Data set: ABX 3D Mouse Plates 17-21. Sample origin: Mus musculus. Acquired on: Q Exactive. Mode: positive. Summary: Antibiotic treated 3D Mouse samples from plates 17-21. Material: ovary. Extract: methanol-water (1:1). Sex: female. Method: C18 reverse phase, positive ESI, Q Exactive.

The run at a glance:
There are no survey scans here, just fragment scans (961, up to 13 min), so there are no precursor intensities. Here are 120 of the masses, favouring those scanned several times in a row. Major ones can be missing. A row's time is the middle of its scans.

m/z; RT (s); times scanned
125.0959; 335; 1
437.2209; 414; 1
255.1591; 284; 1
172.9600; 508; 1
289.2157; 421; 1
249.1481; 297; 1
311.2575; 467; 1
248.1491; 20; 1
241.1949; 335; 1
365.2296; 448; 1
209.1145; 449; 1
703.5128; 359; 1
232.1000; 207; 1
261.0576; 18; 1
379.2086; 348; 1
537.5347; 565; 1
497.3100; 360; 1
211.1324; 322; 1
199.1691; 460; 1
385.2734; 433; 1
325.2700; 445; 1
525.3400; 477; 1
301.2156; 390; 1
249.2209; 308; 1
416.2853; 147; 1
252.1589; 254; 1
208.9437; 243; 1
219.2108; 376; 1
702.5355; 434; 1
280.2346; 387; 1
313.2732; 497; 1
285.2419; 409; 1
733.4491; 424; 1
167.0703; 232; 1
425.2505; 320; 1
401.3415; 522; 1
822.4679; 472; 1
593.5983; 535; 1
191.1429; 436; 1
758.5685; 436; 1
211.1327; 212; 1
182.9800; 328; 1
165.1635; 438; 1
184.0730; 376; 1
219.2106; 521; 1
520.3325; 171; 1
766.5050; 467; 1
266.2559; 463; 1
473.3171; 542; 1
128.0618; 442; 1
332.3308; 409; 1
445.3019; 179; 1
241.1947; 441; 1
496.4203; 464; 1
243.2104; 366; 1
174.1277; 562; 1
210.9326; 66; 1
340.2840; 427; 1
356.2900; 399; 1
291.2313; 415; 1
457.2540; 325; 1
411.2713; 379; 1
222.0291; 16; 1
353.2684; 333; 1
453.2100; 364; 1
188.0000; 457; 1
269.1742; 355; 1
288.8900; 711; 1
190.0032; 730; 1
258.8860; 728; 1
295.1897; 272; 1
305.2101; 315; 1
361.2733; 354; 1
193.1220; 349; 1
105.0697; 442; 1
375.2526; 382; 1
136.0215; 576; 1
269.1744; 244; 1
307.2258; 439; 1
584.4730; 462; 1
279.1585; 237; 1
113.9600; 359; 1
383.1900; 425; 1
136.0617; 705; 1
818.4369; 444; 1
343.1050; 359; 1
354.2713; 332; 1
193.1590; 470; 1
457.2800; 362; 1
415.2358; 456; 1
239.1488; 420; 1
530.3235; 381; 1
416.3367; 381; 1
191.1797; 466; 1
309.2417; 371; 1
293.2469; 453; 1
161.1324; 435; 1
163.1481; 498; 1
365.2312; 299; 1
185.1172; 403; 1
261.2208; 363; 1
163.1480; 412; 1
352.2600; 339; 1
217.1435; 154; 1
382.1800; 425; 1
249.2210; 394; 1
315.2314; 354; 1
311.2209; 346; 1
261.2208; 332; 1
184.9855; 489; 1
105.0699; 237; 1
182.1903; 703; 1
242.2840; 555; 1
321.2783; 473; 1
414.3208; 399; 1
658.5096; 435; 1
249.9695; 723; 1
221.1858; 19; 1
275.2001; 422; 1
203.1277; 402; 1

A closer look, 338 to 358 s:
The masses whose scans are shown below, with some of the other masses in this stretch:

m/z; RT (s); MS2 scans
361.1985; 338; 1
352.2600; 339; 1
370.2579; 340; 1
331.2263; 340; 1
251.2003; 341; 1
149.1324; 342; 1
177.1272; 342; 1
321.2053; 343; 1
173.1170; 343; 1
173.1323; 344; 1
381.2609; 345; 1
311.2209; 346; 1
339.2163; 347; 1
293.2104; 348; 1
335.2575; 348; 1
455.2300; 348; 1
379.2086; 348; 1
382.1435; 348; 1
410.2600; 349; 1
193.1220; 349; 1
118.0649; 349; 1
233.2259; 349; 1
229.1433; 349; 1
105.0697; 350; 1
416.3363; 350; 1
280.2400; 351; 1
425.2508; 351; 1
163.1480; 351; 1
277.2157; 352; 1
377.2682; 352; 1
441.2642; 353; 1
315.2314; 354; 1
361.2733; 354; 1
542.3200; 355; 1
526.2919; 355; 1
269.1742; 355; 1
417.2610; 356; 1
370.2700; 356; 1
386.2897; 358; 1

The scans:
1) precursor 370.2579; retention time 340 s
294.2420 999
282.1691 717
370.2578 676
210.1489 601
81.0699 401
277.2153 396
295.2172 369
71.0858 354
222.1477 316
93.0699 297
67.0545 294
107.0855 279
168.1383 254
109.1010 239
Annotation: Candidate ion formulas, none certain: C20H36NO5+, score 0.80. Under C20H36NO5+: assigned ions: 294.2420 C18H32NO2+, 282.1691 C15H24NO4+, 277.2153 C18H29O2+, 210.1489 C12H20NO2+, 168.1383 C10H18NO+, 109.1010 C8H13+, 107.0855 C8H11+, 93.0699 C7H9+, 81.0699 C6H9+, 71.0858 C5H11+, 67.0545 C5H7+.

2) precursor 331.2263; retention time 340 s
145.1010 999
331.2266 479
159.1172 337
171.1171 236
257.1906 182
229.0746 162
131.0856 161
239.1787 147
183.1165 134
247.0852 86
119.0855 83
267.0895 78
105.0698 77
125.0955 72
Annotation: Composition C21H31O3+; not identified further. (p = 0.99).
Peak assignments: 105.0698 = C8H9+ | 119.0855 = C9H11+ | 125.0955 = C8H13O+ | 131.0856 = C10H11+ | 145.1010 = C11H13+ | 159.1172 = C12H15+ | 171.1171 = C13H15+ | 183.1165 = C14H15+ | 239.1787 = C18H23+ (loss of C3H8O3) | 257.1906 = C18H25O+ (loss of C3H6O2) | 331.2266 = C21H31O3+ (precursor)

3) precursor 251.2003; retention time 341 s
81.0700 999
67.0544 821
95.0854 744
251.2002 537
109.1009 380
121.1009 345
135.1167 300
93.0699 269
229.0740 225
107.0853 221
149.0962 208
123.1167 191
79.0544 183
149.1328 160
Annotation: Composition C16H27O2+; not identified further. (p = 1.00). Likely class: Fatty Acyls.
Peak assignments: 67.0544 = C5H7+ | 79.0544 = C6H7+ | 81.0700 = C6H9+ | 93.0699 = C7H9+ | 95.0854 = C7H11+ | 107.0853 = C8H11+ | 109.1009 = C8H13+ | 121.1009 = C9H13+ | 123.1167 = C9H15+ | 135.1167 = C10H15+ | 149.0962 = C10H13O+ | 149.1328 = C11H17+ | 251.2002 = C16H27O2+ (precursor)

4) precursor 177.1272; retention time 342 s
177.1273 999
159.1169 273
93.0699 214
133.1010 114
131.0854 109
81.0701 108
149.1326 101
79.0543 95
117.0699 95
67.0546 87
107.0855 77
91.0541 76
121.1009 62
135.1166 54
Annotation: Composition C12H17O+; not identified further. Possibly formed in the source. (p = 1.00).
Peak assignments: 67.0546 = C5H7+ | 79.0543 = C6H7+ (loss of C6H10O) | 81.0701 = C6H9+ (loss of C6H8O) | 91.0541 = C7H7+ (loss of C5H10O) | 93.0699 = C7H9+ (loss of C5H8O) | 107.0855 = C8H11+ (loss of C4H6O) | 117.0699 = C9H9+ (loss of C3H8O) | 121.1009 = C9H13+ (loss of C3H4O) | 131.0854 = C10H11+ (loss of C2H6O) | 133.1010 = C10H13+ (loss of C2H4O) | 135.1166 = C10H15+ (loss of C2H2O) | 149.1326 = C11H17+ (loss of CO) | 159.1169 = C12H15+ (loss of H2O) | 177.1273 = C12H17O+ (precursor)

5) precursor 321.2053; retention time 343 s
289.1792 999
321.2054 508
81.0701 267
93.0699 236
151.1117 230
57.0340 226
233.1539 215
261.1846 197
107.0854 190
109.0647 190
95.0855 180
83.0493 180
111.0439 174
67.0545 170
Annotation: Composition C19H29O4+; not identified further. (p = 1.00).
Chance of each structure for C19H28O4 [M+H]+: CCC(=O)C=CC1=C(CCCCCCCC(=O)OC)C(=O)CC1: 0.11 | CCC1=C(C=CC(=O)CCCCCCCC(=O)OC)CCC1=O: 0.08 | none of these: 0.81
Peak assignments: 57.0340 = C3H5O+ | 67.0545 = C5H7+ | 81.0701 = C6H9+ | 83.0493 = C5H7O+ | 93.0699 = C7H9+ | 95.0855 = C7H11+ | 107.0854 = C8H11+ | 109.0647 = C7H9O+ | 111.0439 = C6H7O2+ | 151.1117 = C10H15O+ | 233.1539 = C15H21O2+ (loss of C4H8O2) | 261.1846 = C17H25O2+ (loss of C2H4O2) | 289.1792 = C18H25O3+ (loss of CH4O) | 321.2054 = C19H29O4+ (precursor)

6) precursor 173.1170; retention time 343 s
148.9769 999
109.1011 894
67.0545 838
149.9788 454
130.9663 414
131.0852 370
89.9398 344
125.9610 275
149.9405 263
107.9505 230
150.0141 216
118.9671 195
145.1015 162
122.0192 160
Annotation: C9H17O3+; most likely C9H16O3 as [M+H]+. No structure assigned. Some main peaks are unassigned, so the spectrum may be mixed.

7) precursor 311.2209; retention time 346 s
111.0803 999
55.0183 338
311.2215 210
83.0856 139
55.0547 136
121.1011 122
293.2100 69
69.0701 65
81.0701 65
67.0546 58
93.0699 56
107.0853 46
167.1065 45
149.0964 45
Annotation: Composition C18H31O4+; not identified further. (p = 0.99).
Peak assignments: 55.0183 = C3H3O+ | 55.0547 = C4H7+ | 67.0546 = C5H7+ | 69.0701 = C5H9+ | 81.0701 = C6H9+ | 83.0856 = C6H11+ | 93.0699 = C7H9+ | 107.0853 = C8H11+ | 111.0803 = C7H11O+ | 121.1011 = C9H13+ | 149.0964 = C10H13O+ | 167.1065 = C10H15O2+ | 293.2100 = C18H29O3+ (loss of H2O) | 311.2215 = C18H31O4+ (precursor)

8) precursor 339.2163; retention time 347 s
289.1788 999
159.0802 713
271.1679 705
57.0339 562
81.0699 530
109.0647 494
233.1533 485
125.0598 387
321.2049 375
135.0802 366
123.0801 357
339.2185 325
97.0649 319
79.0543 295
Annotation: Composition C19H31O5+; not identified further. (p = 1.00).
Peak assignments: 57.0339 = C3H5O+ | 79.0543 = C6H7+ | 81.0699 = C6H9+ | 97.0649 = C6H9O+ | 109.0647 = C7H9O+ | 123.0801 = C8H11O+ | 125.0598 = C7H9O2+ | 135.0802 = C9H11O+ | 159.0802 = C11H11O+ | 233.1533 = C15H21O2+ | 289.1788 = C18H25O3+ | 321.2049 = C19H29O4+ (loss of H2O) | 339.2185 = C19H31O5+ (precursor)

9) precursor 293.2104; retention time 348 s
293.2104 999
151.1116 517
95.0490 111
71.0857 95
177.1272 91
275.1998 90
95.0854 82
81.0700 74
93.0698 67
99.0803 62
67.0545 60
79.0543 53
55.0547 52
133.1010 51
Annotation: Composition C18H29O3+; not identified further. (p = 1.00).
Peak assignments: 55.0547 = C4H7+ | 67.0545 = C5H7+ | 71.0857 = C5H11+ | 79.0543 = C6H7+ | 81.0700 = C6H9+ | 93.0698 = C7H9+ | 95.0490 = C6H7O+ | 95.0854 = C7H11+ | 99.0803 = C6H11O+ | 133.1010 = C10H13+ | 151.1116 = C10H15O+ | 177.1272 = C12H17O+ | 275.1998 = C18H27O2+ (loss of H2O) | 293.2104 = C18H29O3+ (precursor)

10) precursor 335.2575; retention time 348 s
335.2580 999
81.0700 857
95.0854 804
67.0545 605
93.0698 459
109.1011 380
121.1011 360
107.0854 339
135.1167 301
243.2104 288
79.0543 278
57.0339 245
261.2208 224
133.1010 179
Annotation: Composition C21H35O3+; not identified further. (p = 1.00).
Peak assignments: 57.0339 = C3H5O+ | 67.0545 = C5H7+ | 79.0543 = C6H7+ | 81.0700 = C6H9+ | 93.0698 = C7H9+ | 95.0854 = C7H11+ | 107.0854 = C8H11+ | 109.1011 = C8H13+ | 121.1011 = C9H13+ | 133.1010 = C10H13+ | 135.1167 = C10H15+ | 243.2104 = C18H27+ (loss of C3H8O3) | 261.2208 = C18H29O+ (loss of C3H6O2) | 335.2580 = C21H35O3+ (precursor)

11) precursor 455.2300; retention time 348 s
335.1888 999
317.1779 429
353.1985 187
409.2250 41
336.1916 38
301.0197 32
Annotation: Candidate ion formulas, none certain: C20H39O9S+, score 0.18.

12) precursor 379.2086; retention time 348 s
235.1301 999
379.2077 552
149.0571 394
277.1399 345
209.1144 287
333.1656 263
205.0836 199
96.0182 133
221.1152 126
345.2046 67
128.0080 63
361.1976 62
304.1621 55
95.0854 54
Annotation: C19H32NaO6+; most likely C19H32O6 as [M+Na]+. No structure assigned. This scan alone may not settle the call. (p = 0.89).
Peak assignments: 95.0854 = C7H11+ | 149.0571 = C7H10NaO2+ | 205.0836 = C10H14NaO3+ | 209.1144 = C10H18NaO3+ | 221.1152 = C11H18NaO3+ | 235.1301 = C12H20NaO3+ | 277.1399 = C14H22NaO4+ | 361.1976 = C19H30NaO5+ (loss of H2O) | 379.2077 = C19H32NaO6+ (precursor)

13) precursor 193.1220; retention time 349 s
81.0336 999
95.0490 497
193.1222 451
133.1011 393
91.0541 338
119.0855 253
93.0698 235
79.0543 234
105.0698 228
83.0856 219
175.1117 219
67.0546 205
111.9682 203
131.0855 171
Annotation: Composition C12H17O2+; not identified further. (p = 0.98).
Chance of each structure for C12H18O3 [M+H-H2O]+: 2-furan-octanoic acid, O=C(O)CCCCCCCc1ccco1: 0.46 | Jasmonic acid, CCC=CCC1C(=O)CCC1CC(=O)O: 0.05 | none of these: 0.49
Peak assignments: 67.0546 = C5H7+ | 79.0543 = C6H7+ | 81.0336 = C5H5O+ | 83.0856 = C6H11+ | 91.0541 = C7H7+ | 93.0698 = C7H9+ | 95.0490 = C6H7O+ (loss of C6H10O) | 105.0698 = C8H9+ (loss of C4H8O2) | 119.0855 = C9H11+ (loss of C3H6O2) | 131.0855 = C10H11+ (loss of C2H6O2) | 133.1011 = C10H13+ (loss of C2H4O2) | 175.1117 = C12H15O+ (loss of H2O) | 193.1222 = C12H17O2+ (precursor)

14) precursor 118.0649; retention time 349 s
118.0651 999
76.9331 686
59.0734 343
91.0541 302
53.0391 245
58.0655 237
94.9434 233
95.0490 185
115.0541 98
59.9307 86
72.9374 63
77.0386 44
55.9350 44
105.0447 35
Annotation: Composition C8H8N+; not identified further.

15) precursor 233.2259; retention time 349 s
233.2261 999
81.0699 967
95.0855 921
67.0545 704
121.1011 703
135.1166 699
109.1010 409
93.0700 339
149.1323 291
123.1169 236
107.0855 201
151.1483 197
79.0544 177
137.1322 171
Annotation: Composition C17H29+; not identified further. (p = 1.00).
Peak assignments: 67.0545 = C5H7+ | 79.0544 = C6H7+ | 81.0699 = C6H9+ | 93.0700 = C7H9+ | 95.0855 = C7H11+ | 107.0855 = C8H11+ | 109.1010 = C8H13+ | 121.1011 = C9H13+ | 123.1169 = C9H15+ | 135.1166 = C10H15+ (loss of C7H14) | 137.1322 = C10H17+ (loss of C7H12) | 149.1323 = C11H17+ (loss of C6H12) | 151.1483 = C11H19+ (loss of C6H10) | 233.2261 = C17H29+ (precursor)

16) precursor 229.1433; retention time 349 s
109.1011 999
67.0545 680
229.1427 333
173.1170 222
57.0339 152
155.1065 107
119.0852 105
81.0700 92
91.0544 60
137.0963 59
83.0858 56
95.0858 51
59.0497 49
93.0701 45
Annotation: C12H21O4+; most likely C12H20O4 as [M+H]+. No structure assigned. (p = 0.96).
Peak assignments: 57.0339 = C3H5O+ | 59.0497 = C3H7O+ | 67.0545 = C5H7+ | 81.0700 = C6H9+ | 83.0858 = C6H11+ | 91.0544 = C7H7+ | 93.0701 = C7H9+ | 95.0858 = C7H11+ | 109.1011 = C8H13+ | 119.0852 = C9H11+ | 137.0963 = C9H13O+ (loss of C3H8O3) | 155.1065 = C9H15O2+ (loss of C3H6O2) | 173.1170 = C9H17O3+ (loss of C3H4O) | 229.1427 = C12H21O4+ (precursor)

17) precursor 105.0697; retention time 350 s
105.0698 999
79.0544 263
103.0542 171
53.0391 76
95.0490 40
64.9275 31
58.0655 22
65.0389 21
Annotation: Composition C8H9+; not identified further. (p = 1.00).
Peak assignments: 53.0391 = C4H5+ (loss of C4H4) | 65.0389 = C5H5+ (loss of C3H4) | 79.0544 = C6H7+ (loss of C2H2) | 105.0698 = C8H9+ (precursor)

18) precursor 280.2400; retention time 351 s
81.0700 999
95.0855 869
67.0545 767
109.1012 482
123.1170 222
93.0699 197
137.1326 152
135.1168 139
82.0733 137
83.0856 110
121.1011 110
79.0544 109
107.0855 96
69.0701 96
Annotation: Ion formula probably C16H35KN+. This ion alone may not settle the call.

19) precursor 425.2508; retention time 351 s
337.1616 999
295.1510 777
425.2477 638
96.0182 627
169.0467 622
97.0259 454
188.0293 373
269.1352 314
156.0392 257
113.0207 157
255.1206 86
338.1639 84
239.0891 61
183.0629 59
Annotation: Candidate ion formulas, none certain: C21H38NaO7+, score 0.33.

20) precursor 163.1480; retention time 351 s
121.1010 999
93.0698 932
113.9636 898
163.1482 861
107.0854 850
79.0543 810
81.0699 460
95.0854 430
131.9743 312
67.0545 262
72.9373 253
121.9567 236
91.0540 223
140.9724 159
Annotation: Composition C12H19+; not identified further. (p = 0.99).
Peak assignments: 67.0545 = C5H7+ (loss of C7H12) | 79.0543 = C6H7+ (loss of C6H12) | 81.0699 = C6H9+ (loss of C6H10) | 91.0540 = C7H7+ (loss of C5H12) | 93.0698 = C7H9+ (loss of C5H10) | 95.0854 = C7H11+ (loss of C5H8) | 107.0854 = C8H11+ (loss of C4H8) | 121.1010 = C9H13+ (loss of C3H6) | 163.1482 = C12H19+ (precursor)

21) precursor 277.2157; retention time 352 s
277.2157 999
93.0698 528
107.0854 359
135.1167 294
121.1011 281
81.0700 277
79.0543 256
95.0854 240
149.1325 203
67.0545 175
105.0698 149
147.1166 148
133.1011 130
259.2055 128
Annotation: Composition C18H29O2+; not identified further. (p = 1.00).
Peak assignments: 67.0545 = C5H7+ | 79.0543 = C6H7+ | 81.0700 = C6H9+ | 93.0698 = C7H9+ | 95.0854 = C7H11+ | 105.0698 = C8H9+ | 107.0854 = C8H11+ | 121.1011 = C9H13+ | 133.1011 = C10H13+ | 135.1167 = C10H15+ | 147.1166 = C11H15+ | 149.1325 = C11H17+ | 259.2055 = C18H27O+ (loss of H2O) | 277.2157 = C18H29O2+ (precursor)

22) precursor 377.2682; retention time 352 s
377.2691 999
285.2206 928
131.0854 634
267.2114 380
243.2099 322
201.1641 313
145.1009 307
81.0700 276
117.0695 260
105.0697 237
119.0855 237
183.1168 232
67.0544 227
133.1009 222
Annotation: Composition C23H37O4+; not identified further. (p = 0.99).
Peak assignments: 67.0544 = C5H7+ | 81.0700 = C6H9+ | 105.0697 = C8H9+ | 117.0695 = C9H9+ | 119.0855 = C9H11+ | 131.0854 = C10H11+ | 133.1009 = C10H13+ | 145.1009 = C11H13+ | 183.1168 = C14H15+ | 201.1641 = C15H21+ | 243.2099 = C18H27+ | 267.2114 = C20H27+ | 285.2206 = C20H29O+ (loss of C3H8O3) | 377.2691 = C23H37O4+ (precursor)

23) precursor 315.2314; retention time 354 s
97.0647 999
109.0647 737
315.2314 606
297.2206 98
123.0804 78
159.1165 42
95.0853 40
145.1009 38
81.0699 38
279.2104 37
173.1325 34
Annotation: progesterone, C21H30O2, [M+H]+, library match (level 2). SMILES CC12CCC3C(CCC4=CC(=O)CCC43C)C1CCC2C(C)=O The spectrum does not separate it from CC(=O)C1CCC2C3CC=C4CC(=O)CCC4(C)C3CCC12C. (Lipids and lipid-like molecules > Steroids and steroid derivatives).
Peak assignments: 81.0699 = C6H9+ | 95.0853 = C7H11+ | 97.0647 = C6H9O+ | 109.0647 = C7H9O+ | 123.0804 = C8H11O+ | 145.1009 = C11H13+ | 159.1165 = C12H15+ | 173.1325 = C13H17+ | 279.2104 = C21H27+ (loss of 2 H2O) | 297.2206 = C21H29O+ (loss of H2O) | 315.2314 = C21H31O2+ (precursor)

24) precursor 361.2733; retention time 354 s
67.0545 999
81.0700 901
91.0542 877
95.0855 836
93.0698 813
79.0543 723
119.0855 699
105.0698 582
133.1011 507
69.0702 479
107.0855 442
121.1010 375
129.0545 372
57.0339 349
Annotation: Composition C23H37O3+; not identified further. (p = 1.00).
Peak assignments: 57.0339 = C3H5O+ | 67.0545 = C5H7+ | 69.0702 = C5H9+ | 79.0543 = C6H7+ | 81.0700 = C6H9+ | 91.0542 = C7H7+ | 93.0698 = C7H9+ | 95.0855 = C7H11+ | 105.0698 = C8H9+ | 107.0855 = C8H11+ | 119.0855 = C9H11+ | 121.1010 = C9H13+ | 129.0545 = C6H9O3+ | 133.1011 = C10H13+

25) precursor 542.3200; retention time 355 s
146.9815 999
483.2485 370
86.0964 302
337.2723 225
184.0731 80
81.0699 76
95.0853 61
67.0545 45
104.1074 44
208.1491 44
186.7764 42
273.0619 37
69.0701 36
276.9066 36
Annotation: C26H50NNaO7P+; most likely C26H50NO7P as [M+Na]+. No structure assigned. (p = 0.95). Likely class: Glycerophospholipids.
Peak assignments: 67.0545 = C5H7+ | 81.0699 = C6H9+ | 86.0964 = C5H12N+ | 95.0853 = C7H11+ | 104.1074 = C5H14NO+ | 146.9815 = C2H5NaO4P+ | 337.2723 = C21H37O3+ | 483.2485 = C23H41NaO7P+ (loss of C3H9N)

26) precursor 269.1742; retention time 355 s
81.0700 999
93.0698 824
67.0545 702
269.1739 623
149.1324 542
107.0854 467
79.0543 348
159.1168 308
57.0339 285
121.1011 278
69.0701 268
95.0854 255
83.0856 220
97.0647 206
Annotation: Composition C15H25O4+; not identified further. (p = 1.00).
Peak assignments: 57.0339 = C3H5O+ | 67.0545 = C5H7+ | 69.0701 = C5H9+ | 79.0543 = C6H7+ | 81.0700 = C6H9+ | 83.0856 = C6H11+ | 93.0698 = C7H9+ | 95.0854 = C7H11+ | 97.0647 = C6H9O+ | 107.0854 = C8H11+ | 121.1011 = C9H13+ | 149.1324 = C11H17+ | 159.1168 = C12H15+ | 269.1739 = C15H25O4+ (precursor)

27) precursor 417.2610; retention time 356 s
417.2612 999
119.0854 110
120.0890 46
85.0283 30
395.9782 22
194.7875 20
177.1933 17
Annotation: Ion formula probably C23H38NaO5+. This scan alone may not settle the call. (p = 0.74).
Peak assignments: 85.0283 = C4H5O2+ | 119.0854 = C9H11+ | 417.2612 = C23H38NaO5+ (precursor)

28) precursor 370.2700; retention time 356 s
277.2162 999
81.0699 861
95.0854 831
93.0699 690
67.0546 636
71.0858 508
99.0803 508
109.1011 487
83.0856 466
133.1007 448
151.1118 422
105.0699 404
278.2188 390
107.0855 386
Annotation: Level 4: C19H35N3O4 | [M+H]+.
Peak assignments: 67.0546 = C5H7+ | 71.0858 = C5H11+ | 81.0699 = C6H9+ | 83.0856 = C6H11+ | 93.0699 = C7H9+ | 95.0854 = C7H11+ | 99.0803 = C6H11O+ | 105.0699 = C8H9+ | 107.0855 = C8H11+ | 109.1011 = C8H13+ | 133.1007 = C10H13+ | 151.1118 = C10H15O+ | 277.2162 = C18H29O2+ (loss of CH7N3O2)

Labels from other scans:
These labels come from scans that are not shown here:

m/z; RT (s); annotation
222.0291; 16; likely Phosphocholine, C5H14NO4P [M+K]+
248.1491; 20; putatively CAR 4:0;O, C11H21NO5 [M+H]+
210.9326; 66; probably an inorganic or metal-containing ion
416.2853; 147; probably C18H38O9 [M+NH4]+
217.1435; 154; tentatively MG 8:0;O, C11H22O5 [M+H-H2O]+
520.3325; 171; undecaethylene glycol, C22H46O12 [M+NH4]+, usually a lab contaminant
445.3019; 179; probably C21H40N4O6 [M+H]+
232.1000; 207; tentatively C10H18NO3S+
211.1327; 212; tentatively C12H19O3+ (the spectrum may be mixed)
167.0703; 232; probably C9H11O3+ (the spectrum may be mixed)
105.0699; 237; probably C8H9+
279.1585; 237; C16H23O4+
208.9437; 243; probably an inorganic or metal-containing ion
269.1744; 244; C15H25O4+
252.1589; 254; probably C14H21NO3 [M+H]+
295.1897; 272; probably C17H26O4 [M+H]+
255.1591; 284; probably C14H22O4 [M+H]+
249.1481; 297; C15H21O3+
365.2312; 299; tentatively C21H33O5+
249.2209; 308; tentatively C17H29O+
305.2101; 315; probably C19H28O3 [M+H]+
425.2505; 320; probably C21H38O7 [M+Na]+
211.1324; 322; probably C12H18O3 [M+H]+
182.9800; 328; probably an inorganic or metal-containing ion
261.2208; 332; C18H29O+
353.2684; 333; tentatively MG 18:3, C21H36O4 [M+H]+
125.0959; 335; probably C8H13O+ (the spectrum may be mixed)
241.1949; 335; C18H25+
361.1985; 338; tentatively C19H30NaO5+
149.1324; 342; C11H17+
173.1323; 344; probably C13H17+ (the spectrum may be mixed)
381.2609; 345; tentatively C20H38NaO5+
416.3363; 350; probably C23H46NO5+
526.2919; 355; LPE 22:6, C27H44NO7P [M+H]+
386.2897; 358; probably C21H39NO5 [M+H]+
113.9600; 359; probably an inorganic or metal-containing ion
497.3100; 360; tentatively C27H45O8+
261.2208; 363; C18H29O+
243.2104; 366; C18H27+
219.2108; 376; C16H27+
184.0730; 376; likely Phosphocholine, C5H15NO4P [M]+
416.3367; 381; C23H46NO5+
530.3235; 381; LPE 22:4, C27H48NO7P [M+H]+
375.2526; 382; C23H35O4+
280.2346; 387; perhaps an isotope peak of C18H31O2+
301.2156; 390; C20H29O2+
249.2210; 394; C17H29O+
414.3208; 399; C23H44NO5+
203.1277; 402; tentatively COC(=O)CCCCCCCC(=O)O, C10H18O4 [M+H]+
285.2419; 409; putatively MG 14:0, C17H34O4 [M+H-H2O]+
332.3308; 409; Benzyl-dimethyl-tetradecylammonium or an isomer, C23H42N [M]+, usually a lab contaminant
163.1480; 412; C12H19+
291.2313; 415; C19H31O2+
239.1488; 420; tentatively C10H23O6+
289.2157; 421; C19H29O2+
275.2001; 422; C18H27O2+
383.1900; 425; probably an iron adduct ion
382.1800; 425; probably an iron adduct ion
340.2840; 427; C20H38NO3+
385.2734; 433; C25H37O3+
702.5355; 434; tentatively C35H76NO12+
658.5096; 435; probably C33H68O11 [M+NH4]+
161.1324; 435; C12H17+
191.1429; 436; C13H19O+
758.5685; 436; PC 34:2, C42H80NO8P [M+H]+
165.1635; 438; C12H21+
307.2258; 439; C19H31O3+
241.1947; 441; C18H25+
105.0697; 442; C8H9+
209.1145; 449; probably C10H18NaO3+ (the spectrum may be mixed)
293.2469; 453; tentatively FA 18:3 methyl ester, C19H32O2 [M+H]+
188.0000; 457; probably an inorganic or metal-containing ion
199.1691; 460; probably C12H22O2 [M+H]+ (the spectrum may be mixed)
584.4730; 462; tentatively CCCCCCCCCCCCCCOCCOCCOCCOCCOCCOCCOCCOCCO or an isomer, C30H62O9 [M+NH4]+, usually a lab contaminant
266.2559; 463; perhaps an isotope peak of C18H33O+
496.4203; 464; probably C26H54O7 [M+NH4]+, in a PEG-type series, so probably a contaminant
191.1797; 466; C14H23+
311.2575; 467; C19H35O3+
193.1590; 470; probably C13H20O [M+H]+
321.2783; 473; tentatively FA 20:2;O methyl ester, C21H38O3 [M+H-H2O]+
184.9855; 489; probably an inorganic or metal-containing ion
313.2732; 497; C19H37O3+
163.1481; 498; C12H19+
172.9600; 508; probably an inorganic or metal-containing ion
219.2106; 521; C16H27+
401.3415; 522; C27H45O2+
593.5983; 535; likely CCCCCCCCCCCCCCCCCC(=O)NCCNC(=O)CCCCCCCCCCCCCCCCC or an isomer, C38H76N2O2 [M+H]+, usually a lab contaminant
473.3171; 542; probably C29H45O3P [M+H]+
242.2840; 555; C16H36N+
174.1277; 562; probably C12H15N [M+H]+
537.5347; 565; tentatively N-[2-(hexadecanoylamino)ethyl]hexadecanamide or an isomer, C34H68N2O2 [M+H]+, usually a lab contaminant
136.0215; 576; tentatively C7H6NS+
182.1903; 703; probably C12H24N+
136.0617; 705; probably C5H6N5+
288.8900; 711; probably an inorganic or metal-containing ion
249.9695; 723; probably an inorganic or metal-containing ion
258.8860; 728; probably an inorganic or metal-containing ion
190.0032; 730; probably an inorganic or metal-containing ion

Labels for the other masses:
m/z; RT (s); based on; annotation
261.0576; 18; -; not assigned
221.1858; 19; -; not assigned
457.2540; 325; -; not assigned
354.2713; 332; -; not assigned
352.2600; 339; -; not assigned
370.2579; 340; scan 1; not assigned
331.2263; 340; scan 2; C21H31O3+
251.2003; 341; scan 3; C16H27O2+
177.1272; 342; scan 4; C12H17O+
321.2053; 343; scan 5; C19H29O4+
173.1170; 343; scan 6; probably C9H16O3 [M+H]+ (the spectrum may be mixed)
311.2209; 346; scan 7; C18H31O4+
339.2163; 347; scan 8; C19H31O5+
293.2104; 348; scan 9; C18H29O3+
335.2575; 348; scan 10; C21H35O3+
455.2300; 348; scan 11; not assigned
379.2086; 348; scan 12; probably C19H32O6 [M+Na]+
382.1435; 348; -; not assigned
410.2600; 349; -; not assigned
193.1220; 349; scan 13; C12H17O2+
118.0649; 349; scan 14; probably C8H8N+
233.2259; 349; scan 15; C17H29+
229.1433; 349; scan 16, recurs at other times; probably C12H20O4 [M+H]+ (perhaps background, or a peak's tail)
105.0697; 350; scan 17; C8H9+
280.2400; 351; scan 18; tentatively C16H35KN+
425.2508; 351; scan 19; not assigned
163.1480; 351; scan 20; C12H19+
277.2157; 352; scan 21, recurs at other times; C18H29O2+ (perhaps background, or a peak's tail)
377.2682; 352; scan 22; C23H37O4+
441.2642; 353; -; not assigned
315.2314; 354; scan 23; putatively progesterone or an isomer, C21H30O2 [M+H]+
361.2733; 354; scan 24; C23H37O3+
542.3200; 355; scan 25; probably C26H50NO7P [M+Na]+
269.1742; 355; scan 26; C15H25O4+
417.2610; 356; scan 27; tentatively C23H38NaO5+
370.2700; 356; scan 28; probably C19H35N3O4 [M+H]+
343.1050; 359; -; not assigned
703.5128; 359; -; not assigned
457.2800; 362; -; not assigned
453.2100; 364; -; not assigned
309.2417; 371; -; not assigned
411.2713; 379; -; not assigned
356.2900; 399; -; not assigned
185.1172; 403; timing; probably [M+H-H2O]+ of the molecule that gives 203.1277 (tentatively COC(=O)CCCCCCCC(=O)O)
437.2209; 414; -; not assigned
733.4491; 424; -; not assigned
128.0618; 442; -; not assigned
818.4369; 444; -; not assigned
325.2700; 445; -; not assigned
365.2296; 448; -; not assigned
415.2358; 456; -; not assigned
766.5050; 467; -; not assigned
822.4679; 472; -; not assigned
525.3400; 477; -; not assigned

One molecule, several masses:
- At 402 s, 2 masses probably come from one molecule, tentatively COC(=O)CCCCCCCC(=O)O (C10H18O4): 203.1277 [M+H]+ and 185.1172 [M+H-H2O]+.